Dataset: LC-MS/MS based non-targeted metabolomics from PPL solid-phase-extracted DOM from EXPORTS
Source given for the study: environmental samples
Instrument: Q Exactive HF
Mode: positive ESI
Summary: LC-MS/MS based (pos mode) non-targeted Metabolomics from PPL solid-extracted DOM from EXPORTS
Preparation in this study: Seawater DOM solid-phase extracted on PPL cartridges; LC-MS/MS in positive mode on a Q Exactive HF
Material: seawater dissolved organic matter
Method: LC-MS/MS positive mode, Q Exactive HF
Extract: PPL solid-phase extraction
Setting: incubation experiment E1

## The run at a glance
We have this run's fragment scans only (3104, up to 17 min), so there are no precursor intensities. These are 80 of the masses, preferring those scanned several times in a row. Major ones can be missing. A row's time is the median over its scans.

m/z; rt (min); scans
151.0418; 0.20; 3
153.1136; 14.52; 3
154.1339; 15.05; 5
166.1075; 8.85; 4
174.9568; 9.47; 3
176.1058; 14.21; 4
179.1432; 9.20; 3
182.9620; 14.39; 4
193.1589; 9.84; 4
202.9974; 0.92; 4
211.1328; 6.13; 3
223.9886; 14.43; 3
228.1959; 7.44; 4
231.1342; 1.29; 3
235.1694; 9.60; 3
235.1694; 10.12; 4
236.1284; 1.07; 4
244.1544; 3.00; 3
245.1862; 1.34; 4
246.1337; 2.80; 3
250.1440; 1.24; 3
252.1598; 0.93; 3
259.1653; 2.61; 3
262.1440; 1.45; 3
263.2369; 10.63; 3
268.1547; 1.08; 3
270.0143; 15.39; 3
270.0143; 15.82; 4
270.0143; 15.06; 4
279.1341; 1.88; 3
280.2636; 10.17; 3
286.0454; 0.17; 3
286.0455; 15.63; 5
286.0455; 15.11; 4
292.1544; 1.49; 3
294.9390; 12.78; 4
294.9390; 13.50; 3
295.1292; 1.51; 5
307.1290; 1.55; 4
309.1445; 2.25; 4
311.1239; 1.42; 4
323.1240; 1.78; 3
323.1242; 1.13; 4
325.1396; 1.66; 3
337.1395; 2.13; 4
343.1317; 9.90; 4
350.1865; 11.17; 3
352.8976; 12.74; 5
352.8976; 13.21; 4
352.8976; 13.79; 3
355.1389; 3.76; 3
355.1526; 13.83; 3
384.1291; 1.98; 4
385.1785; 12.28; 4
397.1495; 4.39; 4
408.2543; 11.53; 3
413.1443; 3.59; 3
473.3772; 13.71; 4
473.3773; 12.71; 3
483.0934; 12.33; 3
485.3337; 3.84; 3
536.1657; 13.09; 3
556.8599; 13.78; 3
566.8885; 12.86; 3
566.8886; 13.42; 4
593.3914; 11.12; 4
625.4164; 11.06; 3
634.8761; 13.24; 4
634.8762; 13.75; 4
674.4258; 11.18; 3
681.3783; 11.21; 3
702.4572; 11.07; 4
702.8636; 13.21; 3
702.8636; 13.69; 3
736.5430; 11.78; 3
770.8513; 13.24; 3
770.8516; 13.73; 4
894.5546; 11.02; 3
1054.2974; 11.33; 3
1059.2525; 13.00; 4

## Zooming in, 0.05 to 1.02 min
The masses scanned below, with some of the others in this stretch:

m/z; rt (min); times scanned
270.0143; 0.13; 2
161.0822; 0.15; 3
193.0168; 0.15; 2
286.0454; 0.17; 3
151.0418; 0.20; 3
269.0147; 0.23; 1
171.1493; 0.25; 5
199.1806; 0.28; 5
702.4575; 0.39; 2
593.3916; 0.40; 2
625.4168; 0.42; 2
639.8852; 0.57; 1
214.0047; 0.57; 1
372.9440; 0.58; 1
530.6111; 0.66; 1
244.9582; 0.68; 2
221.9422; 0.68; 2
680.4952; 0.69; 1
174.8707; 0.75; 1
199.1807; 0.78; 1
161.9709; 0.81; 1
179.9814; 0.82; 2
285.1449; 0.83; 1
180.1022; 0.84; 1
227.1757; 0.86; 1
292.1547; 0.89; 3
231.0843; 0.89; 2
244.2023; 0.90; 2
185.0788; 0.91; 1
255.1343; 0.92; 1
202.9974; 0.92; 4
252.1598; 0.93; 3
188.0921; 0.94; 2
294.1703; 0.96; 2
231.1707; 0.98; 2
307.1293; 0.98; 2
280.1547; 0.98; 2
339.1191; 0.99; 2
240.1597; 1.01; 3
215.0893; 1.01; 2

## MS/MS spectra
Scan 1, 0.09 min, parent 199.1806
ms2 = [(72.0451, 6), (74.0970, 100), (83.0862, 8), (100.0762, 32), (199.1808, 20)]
Likely formula C11H22N2O ([M+H]+, ion C11H23N2O+).
Fragment ions: 199.1808 C11H23N2O+ precursor; 100.0762 C5H10NO+ (C6H13N lost); 83.0862 C6H11+ (C5H12N2O lost); 74.0970 C4H12N+ (C7H11NO lost); 72.0451 C3H6NO+ (C8H17N lost)
Structure candidates for C11H22N2O [M+H]+, most likely first: 3-cyclohexyl-1,1-diethylurea, CCN(CC)C(=O)NC1CCCCC1 (20%); none of these (80%)

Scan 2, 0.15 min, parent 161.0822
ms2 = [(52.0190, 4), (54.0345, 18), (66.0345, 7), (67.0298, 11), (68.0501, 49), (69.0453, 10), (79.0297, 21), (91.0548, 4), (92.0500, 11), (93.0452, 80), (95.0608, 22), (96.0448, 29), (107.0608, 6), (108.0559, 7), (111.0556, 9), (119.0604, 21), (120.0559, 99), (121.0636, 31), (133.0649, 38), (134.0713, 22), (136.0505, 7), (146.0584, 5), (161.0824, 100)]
Ion formula C8H9N4+; adduct and structure open.
Fragment ions: 161.0824 C8H9N4+ precursor; 134.0713 C7H8N3+ (HCN lost); 121.0636 C6H7N3+•; 120.0559 C6H6N3+ (C2H3N lost); 119.0604 C7H7N2+ (CH2N2 lost); 108.0559 C5H6N3+ (C3H3N lost); 107.0608 C6H7N2+ (C2H2N2 lost); 95.0608 C5H7N2+ (C3H2N2 lost); 93.0452 C5H5N2+ (C3H4N2 lost); 92.0500 C6H6N+ (C2H3N3 lost); 79.0297 C4H3N2+ (C4H6N2 lost); 69.0453 C3H5N2+ (C5H4N2 lost); 68.0501 C4H6N+ (C4H3N3 lost); 67.0298 C3H3N2+ (C5H6N2 lost); 66.0345 C4H4N+ (C4H5N3 lost); 54.0345 C3H4N+ (C5H5N3 lost); 52.0190 C3H2N+ (C5H7N3 lost)

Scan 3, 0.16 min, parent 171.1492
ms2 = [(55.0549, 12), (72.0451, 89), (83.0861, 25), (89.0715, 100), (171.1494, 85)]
Likely formula C9H18N2O ([M+H]+, ion C9H19N2O+).
Fragment ions: 171.1494 C9H19N2O+ precursor; 89.0715 C3H9N2O+ (C6H10 lost); 83.0861 C6H11+ (C3H8N2O lost); 72.0451 C3H6NO+ (C6H13N lost); 55.0549 C4H7+ (C5H12N2O lost)
Structure candidates for C9H18N2O [M+H]+, most likely first: 3-Cyclohexyl-1,1-dimethylurea, CN(C)C(=O)NC1CCCCC1 (14%); none of these (86%)

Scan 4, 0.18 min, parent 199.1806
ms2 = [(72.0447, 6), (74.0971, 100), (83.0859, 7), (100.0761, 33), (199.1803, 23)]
Likely formula C11H22N2O ([M+H]+, ion C11H23N2O+). Likely class: Organic carbonic acids and derivatives.
Fragment ions: 199.1803 C11H23N2O+ precursor; 100.0761 C5H10NO+ (C6H13N lost); 83.0859 C6H11+ (C5H12N2O lost); 74.0971 C4H12N+ (C7H11NO lost); 72.0447 C3H6NO+ (C8H17N lost)
Structure candidates for C11H22N2O [M+H]+, most likely first: 3-cyclohexyl-1,1-diethylurea, CCN(CC)C(=O)NC1CCCCC1 (20%); none of these (80%)

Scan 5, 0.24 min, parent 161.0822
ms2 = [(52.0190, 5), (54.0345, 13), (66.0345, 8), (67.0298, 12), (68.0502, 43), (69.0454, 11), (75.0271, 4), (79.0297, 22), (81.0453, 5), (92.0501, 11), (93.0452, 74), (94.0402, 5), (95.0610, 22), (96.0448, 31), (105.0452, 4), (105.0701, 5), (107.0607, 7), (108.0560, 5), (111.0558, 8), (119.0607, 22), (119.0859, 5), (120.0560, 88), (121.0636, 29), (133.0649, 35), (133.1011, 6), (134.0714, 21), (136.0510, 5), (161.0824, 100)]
Ion formula C8H9N4+; adduct and structure open.
Fragment ions: 161.0824 C8H9N4+ precursor; 134.0714 C7H8N3+ (HCN lost); 121.0636 C6H7N3+•; 120.0560 C6H6N3+ (C2H3N lost); 119.0607 C7H7N2+ (CH2N2 lost); 108.0560 C5H6N3+ (C3H3N lost); 107.0607 C6H7N2+ (C2H2N2 lost); 105.0452 C6H5N2+ (C2H4N2 lost); 95.0610 C5H7N2+ (C3H2N2 lost); 94.0402 C4H4N3+ (C4H5N lost); 93.0452 C5H5N2+ (C3H4N2 lost); 92.0501 C6H6N+ (C2H3N3 lost); 81.0453 C4H5N2+ (C4H4N2 lost); 79.0297 C4H3N2+ (C4H6N2 lost); 69.0454 C3H5N2+ (C5H4N2 lost); 68.0502 C4H6N+ (C4H3N3 lost); 67.0298 C3H3N2+ (C5H6N2 lost); 66.0345 C4H4N+ (C4H5N3 lost); 54.0345 C3H4N+ (C5H5N3 lost); 52.0190 C3H2N+ (C5H7N3 lost)

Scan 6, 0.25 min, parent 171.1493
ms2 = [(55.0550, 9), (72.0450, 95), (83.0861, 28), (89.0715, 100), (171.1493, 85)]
Likely formula C9H18N2O ([M+H]+, ion C9H19N2O+).
Fragment ions: 171.1493 C9H19N2O+ precursor; 89.0715 C3H9N2O+ (C6H10 lost); 83.0861 C6H11+ (C3H8N2O lost); 72.0450 C3H6NO+ (C6H13N lost); 55.0550 C4H7+ (C5H12N2O lost)
Structure candidates for C9H18N2O [M+H]+, most likely first: 3-Cyclohexyl-1,1-dimethylurea, CN(C)C(=O)NC1CCCCC1 (14%); none of these (86%)

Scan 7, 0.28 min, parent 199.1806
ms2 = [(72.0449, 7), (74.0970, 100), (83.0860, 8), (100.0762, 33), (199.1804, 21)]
Likely formula C11H22N2O ([M+H]+, ion C11H23N2O+).
Fragment ions: 199.1804 C11H23N2O+ precursor; 100.0762 C5H10NO+ (C6H13N lost); 83.0860 C6H11+ (C5H12N2O lost); 74.0970 C4H12N+ (C7H11NO lost); 72.0449 C3H6NO+ (C8H17N lost)
Structure candidates for C11H22N2O [M+H]+, most likely first: 3-cyclohexyl-1,1-diethylurea, CCN(CC)C(=O)NC1CCCCC1 (20%); none of these (80%)

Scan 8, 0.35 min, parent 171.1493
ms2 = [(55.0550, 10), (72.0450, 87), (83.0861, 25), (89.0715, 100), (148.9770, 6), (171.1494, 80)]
Likely formula C9H18N2O ([M+H]+, ion C9H19N2O+).
Fragment ions: 171.1494 C9H19N2O+ precursor; 89.0715 C3H9N2O+ (C6H10 lost); 83.0861 C6H11+ (C3H8N2O lost); 72.0450 C3H6NO+ (C6H13N lost); 55.0550 C4H7+ (C5H12N2O lost)
Structure candidates for C9H18N2O [M+H]+, most likely first: 3-Cyclohexyl-1,1-dimethylurea, CN(C)C(=O)NC1CCCCC1 (14%); none of these (86%)

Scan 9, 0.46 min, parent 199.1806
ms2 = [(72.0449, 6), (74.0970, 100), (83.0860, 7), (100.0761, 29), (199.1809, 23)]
Likely formula C11H22N2O ([M+H]+, ion C11H23N2O+). Likely class: Organic carbonic acids and derivatives.
Fragment ions: 199.1809 C11H23N2O+ precursor; 100.0761 C5H10NO+ (C6H13N lost); 83.0860 C6H11+ (C5H12N2O lost); 74.0970 C4H12N+ (C7H11NO lost); 72.0449 C3H6NO+ (C8H17N lost)
Structure candidates for C11H22N2O [M+H]+, most likely first: 3-cyclohexyl-1,1-diethylurea, CCN(CC)C(=O)NC1CCCCC1 (20%); none of these (80%)

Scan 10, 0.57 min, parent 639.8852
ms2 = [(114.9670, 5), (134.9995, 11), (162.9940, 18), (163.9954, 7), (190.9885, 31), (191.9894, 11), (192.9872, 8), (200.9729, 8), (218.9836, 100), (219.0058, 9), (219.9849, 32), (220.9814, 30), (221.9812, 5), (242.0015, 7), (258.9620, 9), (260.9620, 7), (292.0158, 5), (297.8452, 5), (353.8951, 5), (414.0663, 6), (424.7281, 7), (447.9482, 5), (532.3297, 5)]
Likely inorganic or metal-containing ion.

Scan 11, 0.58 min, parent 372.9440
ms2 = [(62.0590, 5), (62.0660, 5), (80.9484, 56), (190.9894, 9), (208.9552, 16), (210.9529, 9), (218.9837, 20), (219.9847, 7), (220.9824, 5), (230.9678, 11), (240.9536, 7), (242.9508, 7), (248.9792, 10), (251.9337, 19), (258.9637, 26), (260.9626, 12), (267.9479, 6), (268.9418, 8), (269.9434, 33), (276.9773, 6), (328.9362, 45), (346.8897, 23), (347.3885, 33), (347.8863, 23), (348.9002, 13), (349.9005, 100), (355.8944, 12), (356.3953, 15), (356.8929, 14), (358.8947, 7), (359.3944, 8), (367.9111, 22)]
Likely inorganic or metal-containing ion.

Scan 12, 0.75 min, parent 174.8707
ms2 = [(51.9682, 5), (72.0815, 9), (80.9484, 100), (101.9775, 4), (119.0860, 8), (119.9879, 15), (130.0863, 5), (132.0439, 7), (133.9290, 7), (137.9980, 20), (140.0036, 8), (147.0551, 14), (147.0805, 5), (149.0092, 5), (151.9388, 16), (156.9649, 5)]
Likely inorganic or metal-containing ion. A better scan would help confirm this.

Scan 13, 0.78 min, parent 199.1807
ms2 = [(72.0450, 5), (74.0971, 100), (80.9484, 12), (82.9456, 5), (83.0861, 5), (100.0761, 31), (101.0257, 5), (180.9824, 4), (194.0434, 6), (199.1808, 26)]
Likely formula C11H22N2O ([M+H]+, ion C11H23N2O+).
Fragment ions: 199.1808 C11H23N2O+ precursor; 100.0761 C5H10NO+ (C6H13N lost); 83.0861 C6H11+ (C5H12N2O lost); 74.0971 C4H12N+ (C7H11NO lost); 72.0450 C3H6NO+ (C8H17N lost)
Structure candidates for C11H22N2O [M+H]+, most likely first: 3-cyclohexyl-1,1-diethylurea, CCN(CC)C(=O)NC1CCCCC1 (20%); none of these (80%)

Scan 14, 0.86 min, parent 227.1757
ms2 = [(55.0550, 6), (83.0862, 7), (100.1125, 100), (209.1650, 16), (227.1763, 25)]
Ion formula C12H23N2O2+; adduct and structure open.
Fragment ions: 227.1763 C12H23N2O2+ precursor; 209.1650 C12H21N2O+ (H2O lost); 100.1125 C6H14N+ (C6H9NO2 lost); 83.0862 C6H11+ (C6H12N2O2 lost); 55.0550 C4H7+ (C8H16N2O2 lost)

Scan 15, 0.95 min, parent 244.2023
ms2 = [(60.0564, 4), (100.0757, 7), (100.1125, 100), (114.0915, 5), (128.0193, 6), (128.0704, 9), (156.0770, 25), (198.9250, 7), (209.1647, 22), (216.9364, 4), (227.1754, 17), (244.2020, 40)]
Likely formula C12H25N3O2 ([M+H]+, ion C12H26N3O2+).
Fragment ions: 244.2020 C12H26N3O2+ precursor; 227.1754 C12H23N2O2+ (NH3 lost); 209.1647 C12H21N2O+ (H2O + NH3 lost); 128.0704 C6H10NO2+ (C6H16N2 lost); 114.0915 C6H12NO+ (C6H14N2O lost); 100.1125 C6H14N+ (C6H12N2O2 lost); 100.0757 C5H10NO+ (C7H16N2O lost)
Structure candidates for C12H25N3O2 [M+H]+, most likely first: N'-(6-aminohexyl)hexanediamide, NCCCCCCNC(=O)CCCCC(N)=O (52%); none of these (48%)

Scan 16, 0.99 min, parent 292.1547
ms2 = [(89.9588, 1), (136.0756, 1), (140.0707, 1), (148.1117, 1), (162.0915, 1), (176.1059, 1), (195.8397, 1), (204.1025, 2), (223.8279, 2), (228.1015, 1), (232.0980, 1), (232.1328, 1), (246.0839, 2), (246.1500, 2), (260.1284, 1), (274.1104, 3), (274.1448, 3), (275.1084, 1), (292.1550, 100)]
Ion formula C16H22NO4+; adduct and structure open.
Fragment ions: 292.1550 C16H22NO4+ precursor; 274.1448 C16H20NO3+ (H2O lost); 260.1284 C15H18NO3+ (CH4O lost); 246.1500 C15H20NO2+ (CH2O2 lost); 232.0980 C13H14NO3+ (C3H8O lost); 204.1025 C12H14NO2+ (C4H8O2 lost); 162.0915 C10H12NO+ (C6H10O3 lost); 148.1117 C10H14N+ (C6H8O4 lost); 140.0707 C7H10NO2+ (C9H12O2 lost); 136.0756 C8H10NO+ (C8H12O3 lost)
Structure candidates for C16H21NO4 [M+H]+, most likely first: 4-cyano-4-(3,4-dimethoxyphenyl)-5-methylhexanoic acid, COc1ccc(C(C#N)(CCC(=O)O)C(C)C)cc1OC (45%); CC(=O)C(C)N1C(=O)C(C(C)C)Oc2ccc(CO)cc21 (6%); none of these (49%)

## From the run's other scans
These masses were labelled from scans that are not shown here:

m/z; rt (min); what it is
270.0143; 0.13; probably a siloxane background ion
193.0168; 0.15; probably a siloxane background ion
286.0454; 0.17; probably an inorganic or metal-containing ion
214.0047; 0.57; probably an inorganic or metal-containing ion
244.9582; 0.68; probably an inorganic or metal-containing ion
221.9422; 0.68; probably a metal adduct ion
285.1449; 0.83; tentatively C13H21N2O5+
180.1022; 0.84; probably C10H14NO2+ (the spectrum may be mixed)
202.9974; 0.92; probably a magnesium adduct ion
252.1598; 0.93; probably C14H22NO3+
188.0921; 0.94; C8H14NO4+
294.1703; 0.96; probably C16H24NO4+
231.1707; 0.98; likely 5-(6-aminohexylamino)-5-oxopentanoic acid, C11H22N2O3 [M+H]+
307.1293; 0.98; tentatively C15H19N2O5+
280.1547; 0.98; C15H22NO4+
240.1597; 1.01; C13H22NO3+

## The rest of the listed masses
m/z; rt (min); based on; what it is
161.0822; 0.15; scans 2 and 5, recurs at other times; C8H9N4+ (perhaps background, or a peak's tail)
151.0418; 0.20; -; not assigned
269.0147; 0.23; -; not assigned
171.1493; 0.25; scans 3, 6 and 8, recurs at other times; probably C9H18N2O [M+H]+ (perhaps background, or a peak's tail)
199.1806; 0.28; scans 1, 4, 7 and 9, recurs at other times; probably C11H22N2O [M+H]+ (perhaps background, or a peak's tail)
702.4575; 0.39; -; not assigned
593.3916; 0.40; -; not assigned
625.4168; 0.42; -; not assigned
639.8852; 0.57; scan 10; probably an inorganic or metal-containing ion
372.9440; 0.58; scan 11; probably an inorganic or metal-containing ion
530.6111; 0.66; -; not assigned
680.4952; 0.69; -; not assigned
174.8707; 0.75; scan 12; probably an inorganic or metal-containing ion
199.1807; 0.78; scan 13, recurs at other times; probably C11H22N2O [M+H]+ (perhaps background, or a peak's tail)
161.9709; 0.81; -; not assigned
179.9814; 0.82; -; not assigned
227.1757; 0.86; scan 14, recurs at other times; C12H23N2O2+ (perhaps background, or a peak's tail)
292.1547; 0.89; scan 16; C16H22NO4+
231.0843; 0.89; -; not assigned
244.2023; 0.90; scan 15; probably C12H25N3O2 [M+H]+
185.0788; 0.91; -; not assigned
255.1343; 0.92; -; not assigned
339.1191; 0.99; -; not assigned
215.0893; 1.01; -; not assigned